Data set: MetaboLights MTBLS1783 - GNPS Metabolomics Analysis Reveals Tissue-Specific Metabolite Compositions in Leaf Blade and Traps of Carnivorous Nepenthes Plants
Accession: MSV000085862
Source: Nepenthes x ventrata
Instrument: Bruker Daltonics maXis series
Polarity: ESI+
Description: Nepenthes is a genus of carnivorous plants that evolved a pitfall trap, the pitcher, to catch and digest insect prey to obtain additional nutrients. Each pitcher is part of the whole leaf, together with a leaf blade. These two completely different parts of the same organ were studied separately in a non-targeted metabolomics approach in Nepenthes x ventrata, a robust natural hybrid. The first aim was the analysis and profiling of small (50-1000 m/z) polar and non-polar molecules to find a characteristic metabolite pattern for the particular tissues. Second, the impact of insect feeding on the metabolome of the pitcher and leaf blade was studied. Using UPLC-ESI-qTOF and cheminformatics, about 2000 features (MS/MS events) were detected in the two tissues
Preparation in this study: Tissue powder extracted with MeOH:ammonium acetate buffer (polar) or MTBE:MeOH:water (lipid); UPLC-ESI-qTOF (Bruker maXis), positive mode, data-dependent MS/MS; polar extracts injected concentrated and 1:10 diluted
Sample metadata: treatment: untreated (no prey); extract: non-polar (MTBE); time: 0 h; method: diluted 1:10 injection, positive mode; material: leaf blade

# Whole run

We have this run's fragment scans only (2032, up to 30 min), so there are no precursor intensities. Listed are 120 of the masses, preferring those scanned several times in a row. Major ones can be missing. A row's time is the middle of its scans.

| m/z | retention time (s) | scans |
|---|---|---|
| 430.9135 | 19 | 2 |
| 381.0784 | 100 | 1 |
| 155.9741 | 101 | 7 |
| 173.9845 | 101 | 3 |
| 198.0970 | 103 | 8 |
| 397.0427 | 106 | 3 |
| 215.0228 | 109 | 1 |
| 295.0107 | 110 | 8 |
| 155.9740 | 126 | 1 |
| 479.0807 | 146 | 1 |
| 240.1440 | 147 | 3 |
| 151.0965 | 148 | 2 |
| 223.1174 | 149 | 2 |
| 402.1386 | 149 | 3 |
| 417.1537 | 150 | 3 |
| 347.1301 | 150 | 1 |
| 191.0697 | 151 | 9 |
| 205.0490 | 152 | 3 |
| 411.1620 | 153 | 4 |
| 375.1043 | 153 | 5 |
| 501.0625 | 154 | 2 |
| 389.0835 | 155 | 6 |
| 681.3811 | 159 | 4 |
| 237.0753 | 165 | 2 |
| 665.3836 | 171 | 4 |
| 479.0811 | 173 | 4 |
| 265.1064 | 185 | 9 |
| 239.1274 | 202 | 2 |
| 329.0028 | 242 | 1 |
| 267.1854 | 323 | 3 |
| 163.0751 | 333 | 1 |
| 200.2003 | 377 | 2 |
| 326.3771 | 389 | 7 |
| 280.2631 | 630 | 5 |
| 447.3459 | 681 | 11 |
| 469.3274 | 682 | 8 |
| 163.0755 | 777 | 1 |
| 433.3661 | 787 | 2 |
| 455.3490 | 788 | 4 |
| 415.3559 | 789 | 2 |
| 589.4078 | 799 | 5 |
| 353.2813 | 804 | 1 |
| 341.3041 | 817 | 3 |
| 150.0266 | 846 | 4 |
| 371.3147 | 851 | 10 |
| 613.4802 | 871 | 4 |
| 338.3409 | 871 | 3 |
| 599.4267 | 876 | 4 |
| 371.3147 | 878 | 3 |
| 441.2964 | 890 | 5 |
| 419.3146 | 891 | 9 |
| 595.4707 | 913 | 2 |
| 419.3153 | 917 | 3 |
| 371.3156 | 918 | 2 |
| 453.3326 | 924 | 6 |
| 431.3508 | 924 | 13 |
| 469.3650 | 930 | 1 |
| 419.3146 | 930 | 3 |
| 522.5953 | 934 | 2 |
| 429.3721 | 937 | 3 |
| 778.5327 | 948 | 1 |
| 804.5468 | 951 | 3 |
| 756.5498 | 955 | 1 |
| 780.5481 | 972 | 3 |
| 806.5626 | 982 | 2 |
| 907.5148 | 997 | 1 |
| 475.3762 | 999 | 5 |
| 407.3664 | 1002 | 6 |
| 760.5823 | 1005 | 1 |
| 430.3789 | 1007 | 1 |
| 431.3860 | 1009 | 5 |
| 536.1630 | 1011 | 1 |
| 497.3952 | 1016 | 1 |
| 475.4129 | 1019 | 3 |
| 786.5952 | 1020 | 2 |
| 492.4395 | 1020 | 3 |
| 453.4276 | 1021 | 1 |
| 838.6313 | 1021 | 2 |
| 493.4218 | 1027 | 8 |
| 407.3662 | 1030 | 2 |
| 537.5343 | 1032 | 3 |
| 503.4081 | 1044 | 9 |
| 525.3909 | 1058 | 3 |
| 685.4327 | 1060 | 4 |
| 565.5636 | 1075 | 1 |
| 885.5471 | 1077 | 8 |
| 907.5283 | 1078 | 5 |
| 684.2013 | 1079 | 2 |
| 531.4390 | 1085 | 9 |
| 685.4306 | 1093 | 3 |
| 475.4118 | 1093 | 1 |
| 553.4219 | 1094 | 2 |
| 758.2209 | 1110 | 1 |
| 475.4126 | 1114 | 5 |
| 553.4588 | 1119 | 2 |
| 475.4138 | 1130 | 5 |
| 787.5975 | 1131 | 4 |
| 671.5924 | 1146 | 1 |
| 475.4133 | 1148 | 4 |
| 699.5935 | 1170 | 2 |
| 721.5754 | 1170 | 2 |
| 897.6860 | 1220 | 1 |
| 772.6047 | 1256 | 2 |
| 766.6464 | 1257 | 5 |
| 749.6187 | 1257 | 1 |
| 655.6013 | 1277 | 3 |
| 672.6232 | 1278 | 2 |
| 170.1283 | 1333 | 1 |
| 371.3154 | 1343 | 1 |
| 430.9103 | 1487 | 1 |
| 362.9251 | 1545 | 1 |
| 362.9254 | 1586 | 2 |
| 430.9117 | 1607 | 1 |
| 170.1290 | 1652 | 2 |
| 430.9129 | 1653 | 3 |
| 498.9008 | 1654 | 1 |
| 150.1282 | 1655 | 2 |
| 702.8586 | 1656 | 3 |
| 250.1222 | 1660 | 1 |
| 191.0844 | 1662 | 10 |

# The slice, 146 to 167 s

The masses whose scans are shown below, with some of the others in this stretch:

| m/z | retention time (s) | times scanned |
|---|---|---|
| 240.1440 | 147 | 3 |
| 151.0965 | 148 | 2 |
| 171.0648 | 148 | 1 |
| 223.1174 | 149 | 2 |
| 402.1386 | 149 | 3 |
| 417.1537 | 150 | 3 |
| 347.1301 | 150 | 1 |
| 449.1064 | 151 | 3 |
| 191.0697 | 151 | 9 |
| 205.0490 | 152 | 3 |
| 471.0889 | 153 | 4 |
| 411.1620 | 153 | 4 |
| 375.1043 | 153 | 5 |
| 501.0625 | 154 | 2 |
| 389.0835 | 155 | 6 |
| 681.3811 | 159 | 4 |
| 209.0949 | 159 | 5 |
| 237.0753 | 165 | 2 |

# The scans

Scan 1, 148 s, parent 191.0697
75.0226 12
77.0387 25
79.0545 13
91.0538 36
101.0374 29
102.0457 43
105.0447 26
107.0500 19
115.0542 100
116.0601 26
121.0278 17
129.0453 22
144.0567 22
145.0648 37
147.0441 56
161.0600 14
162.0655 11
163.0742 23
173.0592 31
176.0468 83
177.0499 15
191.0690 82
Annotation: Ion formula C11H11O3+; adduct and structure open. (p = 1.00).
Peak assignments: 77.0387: C6H5+; 79.0545: C6H7+; 91.0538: C7H7+; 101.0374: C8H5+ (C3H6O3 lost); 102.0457: C8H6+•; 107.0500: C7H7O+ (C4H4O2 lost); 115.0542: C9H7+ (C2H4O3 lost); 121.0278: C7H5O2+ (C4H6O lost); 144.0567: C10H8O+•; 145.0648: C10H9O+ (CH2O2 lost); 147.0441: C9H7O2+ (C2H4O lost); 161.0600: C10H9O2+ (CH2O lost); 163.0742: C10H11O2+ (CO lost); 173.0592: C11H9O2+ (H2O lost); 176.0468: C10H8O3+•; 191.0690: precursor

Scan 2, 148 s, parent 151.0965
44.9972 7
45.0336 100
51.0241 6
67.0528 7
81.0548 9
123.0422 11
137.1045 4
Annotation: Ion formula C6H15O4+; adduct and structure open. (p = 0.99).
Possible structures for C6H14O4 [M+H]+ (probability): Triethylene glycol, OCCOCCOCCO, p=16%; other, p=84%
Peak assignments: 44.9972: CHO2+; 45.0336: C2H5O+

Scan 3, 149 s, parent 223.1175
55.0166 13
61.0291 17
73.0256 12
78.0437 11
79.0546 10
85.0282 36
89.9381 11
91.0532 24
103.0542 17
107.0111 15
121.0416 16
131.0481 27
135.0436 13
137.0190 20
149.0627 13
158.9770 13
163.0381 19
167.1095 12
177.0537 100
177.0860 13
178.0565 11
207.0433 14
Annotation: Ion formula C9H19O6+; adduct and structure open. This ion alone may not settle the call. Some main peaks are unassigned, so the spectrum may be mixed.

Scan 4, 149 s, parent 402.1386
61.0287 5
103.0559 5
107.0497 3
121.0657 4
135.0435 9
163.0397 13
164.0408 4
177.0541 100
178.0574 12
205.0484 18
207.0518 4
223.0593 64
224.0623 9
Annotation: C17H24NO10+; most likely C17H20O10 as [M+NH4]+. No structure assigned. (p = 0.80).
Peak assignments: 61.0287: C2H5O2+; 135.0435: C8H7O2+; 163.0397: C9H7O3+; 177.0541: C10H9O3+; 205.0484: C11H9O4+; 223.0593: C11H11O5+

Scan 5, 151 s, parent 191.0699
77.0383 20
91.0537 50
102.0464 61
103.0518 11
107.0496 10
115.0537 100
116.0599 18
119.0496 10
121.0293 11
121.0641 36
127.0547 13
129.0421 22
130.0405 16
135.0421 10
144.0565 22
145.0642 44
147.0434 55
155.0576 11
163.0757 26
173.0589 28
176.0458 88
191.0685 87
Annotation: Ion formula C11H11O3+; adduct and structure open. (p = 1.00).
Peak assignments: 77.0383: C6H5+; 91.0537: C7H7+; 102.0464: C8H6+•; 107.0496: C7H7O+ (C4H4O2 lost); 115.0537: C9H7+ (C2H4O3 lost); 119.0496: C8H7O+ (C3H4O2 lost); 121.0293: C7H5O2+ (C4H6O lost); 121.0641: C8H9O+ (C3H2O2 lost); 127.0547: C10H7+ (CH2O2 + H2O lost); 130.0405: C9H6O+•; 144.0565: C10H8O+•; 145.0642: C10H9O+ (CH2O2 lost); 147.0434: C9H7O2+ (C2H4O lost); 163.0757: C10H11O2+ (CO lost); 173.0589: C11H9O2+ (H2O lost); 176.0458: C10H8O3+•; 191.0685: precursor

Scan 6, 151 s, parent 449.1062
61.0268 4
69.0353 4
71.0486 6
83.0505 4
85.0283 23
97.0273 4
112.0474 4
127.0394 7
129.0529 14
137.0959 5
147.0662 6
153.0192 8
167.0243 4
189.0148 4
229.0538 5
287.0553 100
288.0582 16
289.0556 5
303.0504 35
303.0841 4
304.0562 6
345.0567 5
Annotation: Formula C21H20O11, ion [M+H]+. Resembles quercitrin (CC1OC(Oc2c(-c3ccc(O)c(O)c3)oc3cc(O)cc(O)c3c2=O)C(O)C(O)C1O) but not peak for peak; possibly an isomer.
Peak assignments: 71.0486: C4H7O+; 85.0283: C4H5O2+; 97.0273: C5H5O2+; 127.0394: C6H7O3+; 229.0538: C6H13O9+; 287.0553: C15H11O6+; 303.0504: C15H11O7+

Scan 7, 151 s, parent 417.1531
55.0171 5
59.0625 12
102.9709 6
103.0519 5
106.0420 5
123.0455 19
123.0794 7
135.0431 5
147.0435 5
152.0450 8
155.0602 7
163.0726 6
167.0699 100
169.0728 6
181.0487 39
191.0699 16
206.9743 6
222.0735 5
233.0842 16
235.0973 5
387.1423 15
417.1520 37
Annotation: Ion formula C22H25O8+; adduct and structure open. (p = 0.98).
Peak assignments: 55.0171: C3H3O+; 123.0794: C8H11O+; 135.0431: C8H7O2+; 147.0435: C9H7O2+; 167.0699: C9H11O3+; 181.0487: C9H9O4+; 191.0699: C11H11O3+; 235.0973: C13H15O4+; 387.1423: C21H23O7+ (CH2O lost); 417.1520: precursor

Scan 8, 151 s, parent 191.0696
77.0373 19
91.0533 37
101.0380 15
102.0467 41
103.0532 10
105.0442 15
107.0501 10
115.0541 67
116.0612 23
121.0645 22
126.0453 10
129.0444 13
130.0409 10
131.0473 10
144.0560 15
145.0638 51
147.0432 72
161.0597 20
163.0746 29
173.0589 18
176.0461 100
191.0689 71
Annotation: Ion formula C11H11O3+; adduct and structure open. (p = 1.00).
Peak assignments: 77.0373: C6H5+; 91.0533: C7H7+; 101.0380: C8H5+ (C3H6O3 lost); 102.0467: C8H6+•; 103.0532: C8H7+ (C3H4O3 lost); 107.0501: C7H7O+ (C4H4O2 lost); 115.0541: C9H7+ (C2H4O3 lost); 116.0612: C9H8+•; 121.0645: C8H9O+ (C3H2O2 lost); 126.0453: C10H6+•; 144.0560: C10H8O+•; 145.0638: C10H9O+ (CH2O2 lost); 147.0432: C9H7O2+ (C2H4O lost); 161.0597: C10H9O2+ (CH2O lost); 163.0746: C10H11O2+ (CO lost); 173.0589: C11H9O2+ (H2O lost); 176.0461: C10H8O3+•; 191.0689: precursor

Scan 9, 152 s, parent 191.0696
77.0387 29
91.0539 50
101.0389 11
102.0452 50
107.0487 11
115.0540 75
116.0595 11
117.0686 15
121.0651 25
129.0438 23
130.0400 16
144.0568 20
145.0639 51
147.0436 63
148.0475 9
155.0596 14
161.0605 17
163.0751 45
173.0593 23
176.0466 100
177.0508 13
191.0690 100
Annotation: Ion formula C11H11O3+; adduct and structure open. (p = 1.00).
Peak assignments: 77.0387: C6H5+; 91.0539: C7H7+; 101.0389: C8H5+ (C3H6O3 lost); 102.0452: C8H6+•; 107.0487: C7H7O+ (C4H4O2 lost); 115.0540: C9H7+ (C2H4O3 lost); 117.0686: C9H9+ (C2H2O3 lost); 121.0651: C8H9O+ (C3H2O2 lost); 130.0400: C9H6O+•; 144.0568: C10H8O+•; 145.0639: C10H9O+ (CH2O2 lost); 147.0436: C9H7O2+ (C2H4O lost); 161.0605: C10H9O2+ (CH2O lost); 163.0751: C10H11O2+ (CO lost); 173.0593: C11H9O2+ (H2O lost); 176.0466: C10H8O3+•; 191.0690: precursor

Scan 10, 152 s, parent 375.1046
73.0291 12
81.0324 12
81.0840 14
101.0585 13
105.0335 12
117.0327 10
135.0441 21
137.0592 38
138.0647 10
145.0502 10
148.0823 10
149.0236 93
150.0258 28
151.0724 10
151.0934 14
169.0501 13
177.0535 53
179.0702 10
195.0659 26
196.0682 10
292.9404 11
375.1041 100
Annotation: Ion formula probably C17H20NaO8+. This scan alone may not settle the call. (p = 0.77).
Peak assignments: 73.0291: C3H5O2+; 81.0324: C5H5O+; 101.0585: C5H9O2+; 105.0335: C7H5O+; 117.0327: C8H5O+; 135.0441: C8H7O2+; 137.0592: C8H9O2+; 145.0502: C6H9O4+; 149.0236: C8H5O3+; 151.0724: C7H12NaO2+; 169.0501: C8H9O4+; 177.0535: C10H9O3+; 179.0702: C10H11O3+; 195.0659: C10H11O4+; 375.1041: precursor

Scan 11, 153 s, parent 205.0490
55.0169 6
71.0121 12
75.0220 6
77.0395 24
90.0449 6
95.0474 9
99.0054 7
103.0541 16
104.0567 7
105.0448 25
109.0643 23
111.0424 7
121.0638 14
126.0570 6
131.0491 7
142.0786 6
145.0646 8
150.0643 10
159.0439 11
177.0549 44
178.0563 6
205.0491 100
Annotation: Ion formula C11H9O4+; adduct and structure open.

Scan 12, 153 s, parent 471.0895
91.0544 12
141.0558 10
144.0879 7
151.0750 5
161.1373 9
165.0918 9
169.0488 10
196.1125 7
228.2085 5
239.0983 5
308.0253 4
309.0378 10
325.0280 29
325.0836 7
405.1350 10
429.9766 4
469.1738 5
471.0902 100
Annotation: Appears at about the same time as scan 6, and together they fit one molecule, C21H20O11, as [M+H]+ there and [M+Na]+ here. The ion is then C21H20NaO11+.

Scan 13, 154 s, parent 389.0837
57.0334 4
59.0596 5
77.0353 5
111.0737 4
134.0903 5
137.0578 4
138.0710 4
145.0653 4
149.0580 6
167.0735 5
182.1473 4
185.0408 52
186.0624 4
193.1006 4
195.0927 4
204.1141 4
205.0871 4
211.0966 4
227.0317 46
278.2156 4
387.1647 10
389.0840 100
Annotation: C17H18NaO9+; most likely C17H18O9 as [M+Na]+. No structure assigned. (p = 0.78).
Peak assignments: 57.0334: C3H5O+; 137.0578: C6H10NaO2+; 145.0653: C10H9O+; 149.0580: C7H10NaO2+; 185.0408: C6H10NaO5+; 193.1006: C15H13+; 211.0966: C11H15O4+; 227.0317: C11H8NaO4+; 389.0840: precursor

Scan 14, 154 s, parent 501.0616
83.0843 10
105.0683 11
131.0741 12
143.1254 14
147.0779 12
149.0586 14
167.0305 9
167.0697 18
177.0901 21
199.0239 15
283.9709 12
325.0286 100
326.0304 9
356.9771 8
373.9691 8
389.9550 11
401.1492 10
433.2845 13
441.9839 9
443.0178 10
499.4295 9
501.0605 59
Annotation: Ion formula probably C21H18NaO13+. (p = 0.68).
Peak assignments: 83.0843: C6H11+; 149.0586: C9H9O2+; 167.0305: C6H8NaO4+; 167.0697: C9H11O3+; 177.0901: C11H13O2+; 199.0239: C8H7O6+; 325.0286: C15H10NaO7+; 443.0178: C18H12NaO12+ (C3H6O lost); 501.0605: precursor

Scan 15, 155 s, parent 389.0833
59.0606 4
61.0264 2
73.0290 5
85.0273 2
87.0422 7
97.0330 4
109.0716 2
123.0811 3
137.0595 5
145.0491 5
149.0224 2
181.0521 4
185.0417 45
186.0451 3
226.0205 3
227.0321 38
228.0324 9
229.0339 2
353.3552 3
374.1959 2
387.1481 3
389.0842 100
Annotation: C17H18NaO9+; most likely C17H18O9 as [M+Na]+. No structure assigned. (p = 0.90).
Possible structures for C17H18O9 [M+Na]+ (probability): Psoralenoside, O=C(O)C=Cc1cc2ccoc2cc1OC1OC(CO)C(O)C(O)C1O, p=18%; CC1=C(O)C(=O)c2c(OC3OC(CO)C(O)C(O)C3O)cccc2C1=O, p=5%; other, p=77%
Peak assignments: 73.0290: C3H5O2+; 85.0273: C4H5O2+; 123.0811: C8H11O+; 137.0595: C8H9O2+; 145.0491: C6H9O4+; 149.0224: C8H5O3+; 185.0417: C6H10NaO5+; 227.0321: C11H8NaO4+; 389.0842: precursor

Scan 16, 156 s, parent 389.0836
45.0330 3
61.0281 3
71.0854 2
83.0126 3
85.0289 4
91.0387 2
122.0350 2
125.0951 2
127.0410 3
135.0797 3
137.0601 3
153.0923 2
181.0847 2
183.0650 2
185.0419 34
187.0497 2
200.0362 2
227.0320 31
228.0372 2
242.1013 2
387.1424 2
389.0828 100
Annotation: C17H18NaO9+; most likely C17H18O9 as [M+Na]+. No structure assigned. (p = 0.94).
Possible structures for C17H18O9 [M+Na]+ (probability): Psoralenoside, O=C(O)C=Cc1cc2ccoc2cc1OC1OC(CO)C(O)C(O)C1O, p=17%; Isopsoralenoside, O=C(O)C=Cc1ccc2occc2c1OC1OC(CO)C(O)C(O)C1O, p=5%; other, p=78%
Peak assignments: 45.0330: C2H5O+; 61.0281: C2H5O2+; 71.0854: C5H11+; 83.0126: C4H3O2+; 85.0289: C4H5O2+; 91.0387: C3H7O3+; 125.0951: C8H13O+; 135.0797: C9H11O+; 137.0601: C8H9O2+; 181.0847: C10H13O3+; 183.0650: C9H11O4+; 185.0419: C6H10NaO5+; 227.0320: C11H8NaO4+; 389.0828: precursor

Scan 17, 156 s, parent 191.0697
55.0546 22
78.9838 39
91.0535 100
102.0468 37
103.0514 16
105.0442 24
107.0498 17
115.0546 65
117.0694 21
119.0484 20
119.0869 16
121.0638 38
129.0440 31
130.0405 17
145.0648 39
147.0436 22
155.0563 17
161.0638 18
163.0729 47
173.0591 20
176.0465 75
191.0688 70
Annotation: Ion formula C11H11O3+; adduct and structure open. (p = 1.00).
Peak assignments: 55.0546: C4H7+; 91.0535: C7H7+; 102.0468: C8H6+•; 107.0498: C7H7O+ (C4H4O2 lost); 115.0546: C9H7+ (C2H4O3 lost); 117.0694: C9H9+ (C2H2O3 lost); 119.0484: C8H7O+ (C3H4O2 lost); 121.0638: C8H9O+ (C3H2O2 lost); 130.0405: C9H6O+•; 145.0648: C10H9O+ (CH2O2 lost); 147.0436: C9H7O2+ (C2H4O lost); 173.0591: C11H9O2+ (H2O lost); 176.0465: C10H8O3+•; 191.0688: precursor

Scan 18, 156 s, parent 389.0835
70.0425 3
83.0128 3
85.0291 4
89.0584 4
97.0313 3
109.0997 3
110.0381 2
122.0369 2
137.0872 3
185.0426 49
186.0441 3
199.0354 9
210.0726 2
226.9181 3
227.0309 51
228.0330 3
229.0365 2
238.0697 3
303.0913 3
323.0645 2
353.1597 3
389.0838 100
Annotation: C17H18NaO9+; most likely C17H18O9 as [M+Na]+. No structure assigned. (p = 0.91).
Possible structures for C17H18O9 [M+Na]+ (probability): Psoralenoside, O=C(O)C=Cc1cc2ccoc2cc1OC1OC(CO)C(O)C(O)C1O, p=18%; CC1=C(O)C(=O)c2c(OC3OC(CO)C(O)C(O)C3O)cccc2C1=O, p=5%; other, p=77%
Peak assignments: 83.0128: C4H3O2+; 85.0291: C4H5O2+; 89.0584: C4H9O2+; 109.0997: C8H13+; 199.0354: C10H8NaO3+; 227.0309: C11H8NaO4+; 389.0838: precursor

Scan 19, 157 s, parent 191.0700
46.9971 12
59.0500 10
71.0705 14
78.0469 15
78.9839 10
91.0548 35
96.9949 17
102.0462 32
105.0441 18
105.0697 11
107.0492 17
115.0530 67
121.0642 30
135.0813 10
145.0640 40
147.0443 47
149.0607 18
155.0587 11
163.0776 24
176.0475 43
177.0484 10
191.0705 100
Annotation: Ion formula C11H11O3+; adduct and structure open. (p = 1.00).
Peak assignments: 59.0500: C3H7O+; 78.0469: C6H6+•; 91.0548: C7H7+; 102.0462: C8H6+•; 105.0697: C8H9+ (C3H2O3 lost); 107.0492: C7H7O+ (C4H4O2 lost); 115.0530: C9H7+ (C2H4O3 lost); 121.0642: C8H9O+ (C3H2O2 lost); 135.0813: C9H11O+ (C2O2 lost); 145.0640: C10H9O+ (CH2O2 lost); 147.0443: C9H7O2+ (C2H4O lost); 176.0475: C10H8O3+•; 191.0705: precursor

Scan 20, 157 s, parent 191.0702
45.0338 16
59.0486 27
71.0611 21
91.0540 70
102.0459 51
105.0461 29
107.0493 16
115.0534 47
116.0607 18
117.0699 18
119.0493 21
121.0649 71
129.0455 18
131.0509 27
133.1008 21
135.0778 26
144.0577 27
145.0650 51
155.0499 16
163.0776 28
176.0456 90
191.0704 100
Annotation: Ion formula C11H11O3+; adduct and structure open. (p = 1.00).
Peak assignments: 45.0338: C2H5O+; 59.0486: C3H7O+; 91.0540: C7H7+; 102.0459: C8H6+•; 107.0493: C7H7O+ (C4H4O2 lost); 115.0534: C9H7+ (C2H4O3 lost); 116.0607: C9H8+•; 117.0699: C9H9+ (C2H2O3 lost); 119.0493: C8H7O+ (C3H4O2 lost); 121.0649: C8H9O+ (C3H2O2 lost); 144.0577: C10H8O+•; 145.0650: C10H9O+ (CH2O2 lost); 155.0499: C11H7O+ (2 H2O lost); 176.0456: C10H8O3+•; 191.0704: precursor

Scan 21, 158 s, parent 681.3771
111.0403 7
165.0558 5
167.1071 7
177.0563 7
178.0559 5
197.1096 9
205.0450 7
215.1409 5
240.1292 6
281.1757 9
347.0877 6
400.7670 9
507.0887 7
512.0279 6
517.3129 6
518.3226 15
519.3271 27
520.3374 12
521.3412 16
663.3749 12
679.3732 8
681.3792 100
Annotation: Ion formula probably C34H58NaO12+. This scan alone may not settle the call. (p = 0.75).
Peak assignments: 111.0403: C4H8NaO2+; 167.1071: C10H15O2+; 281.1757: C16H25O4+; 517.3129: C28H46NaO7+; 518.3226: C28H47NaO7+•; 519.3271: C28H48NaO7+; 521.3412: C28H50NaO7+; 681.3792: precursor

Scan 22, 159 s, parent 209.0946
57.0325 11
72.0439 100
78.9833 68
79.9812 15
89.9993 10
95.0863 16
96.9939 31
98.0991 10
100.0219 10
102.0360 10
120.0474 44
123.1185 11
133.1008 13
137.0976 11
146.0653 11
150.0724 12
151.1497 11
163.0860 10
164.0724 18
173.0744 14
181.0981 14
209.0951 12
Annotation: C7H17N2O3S+; most likely C7H16N2O3S as [M+H]+. No structure assigned. (p = 0.83).
Peak assignments: 57.0325: C3H5O+; 72.0439: C3H6NO+; 95.0863: C7H11+; 100.0219: C4H6NS+; 102.0360: C4H8NS+; 120.0474: C4H10NOS+ (C3H7NO2 lost); 164.0724: C6H14NO2S+ (CH3NO lost); 173.0744: C7H13N2OS+ (2 H2O lost); 209.0951: precursor

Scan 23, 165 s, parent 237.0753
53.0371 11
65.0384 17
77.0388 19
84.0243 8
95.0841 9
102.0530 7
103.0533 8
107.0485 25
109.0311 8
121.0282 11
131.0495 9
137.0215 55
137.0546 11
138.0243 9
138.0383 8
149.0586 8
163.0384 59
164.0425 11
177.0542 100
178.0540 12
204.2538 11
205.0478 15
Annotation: C12H13O5+; most likely C12H12O5 as [M+H]+. No structure assigned. (p = 0.94).
Peak assignments: 65.0384: C5H5+; 77.0388: C6H5+; 103.0533: C8H7+; 107.0485: C7H7O+; 121.0282: C7H5O2+; 131.0495: C9H7O+; 149.0586: C9H9O2+ (C3H4O3 lost); 163.0384: C9H7O3+ (C3H6O2 lost); 177.0542: C10H9O3+ (C2H4O2 lost); 205.0478: C11H9O4+ (CH4O lost)

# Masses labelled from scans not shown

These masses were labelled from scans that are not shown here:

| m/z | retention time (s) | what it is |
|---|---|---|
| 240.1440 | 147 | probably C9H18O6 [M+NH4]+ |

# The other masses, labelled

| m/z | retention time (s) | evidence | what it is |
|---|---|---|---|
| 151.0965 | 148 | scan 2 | C6H15O4+ |
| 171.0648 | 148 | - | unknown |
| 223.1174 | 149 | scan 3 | probably C9H19O6+ (the spectrum may be mixed) |
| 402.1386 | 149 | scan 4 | probably C17H20O10 [M+NH4]+ |
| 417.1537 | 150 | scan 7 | C22H25O8+ |
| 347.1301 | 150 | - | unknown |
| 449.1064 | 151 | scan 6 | tentatively quercitrin or an isomer, C21H20O11 [M+H]+ |
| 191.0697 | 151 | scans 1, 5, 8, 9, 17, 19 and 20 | C11H11O3+ |
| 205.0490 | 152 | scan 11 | probably C11H9O4+ |
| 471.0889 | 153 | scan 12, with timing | probably [M+Na]+ of the molecule that gives 449.1064 (tentatively quercitrin or an isomer) |
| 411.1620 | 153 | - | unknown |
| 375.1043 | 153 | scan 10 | tentatively C17H20NaO8+ |
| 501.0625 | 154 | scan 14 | tentatively C21H18NaO13+ |
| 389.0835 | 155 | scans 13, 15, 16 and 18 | probably C17H18O9 [M+Na]+ |
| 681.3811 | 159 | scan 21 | tentatively C34H58NaO12+ |
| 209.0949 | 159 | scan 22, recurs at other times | probably C7H16N2O3S [M+H]+ (perhaps background, or a peak's tail) |
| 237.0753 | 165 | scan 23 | probably C12H12O5 [M+H]+ |

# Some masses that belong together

- At 151 s, 2 masses probably come from one molecule, tentatively quercitrin or an isomer (C21H20O11): 449.1064 [M+H]+ and 471.0889 [M+Na]+.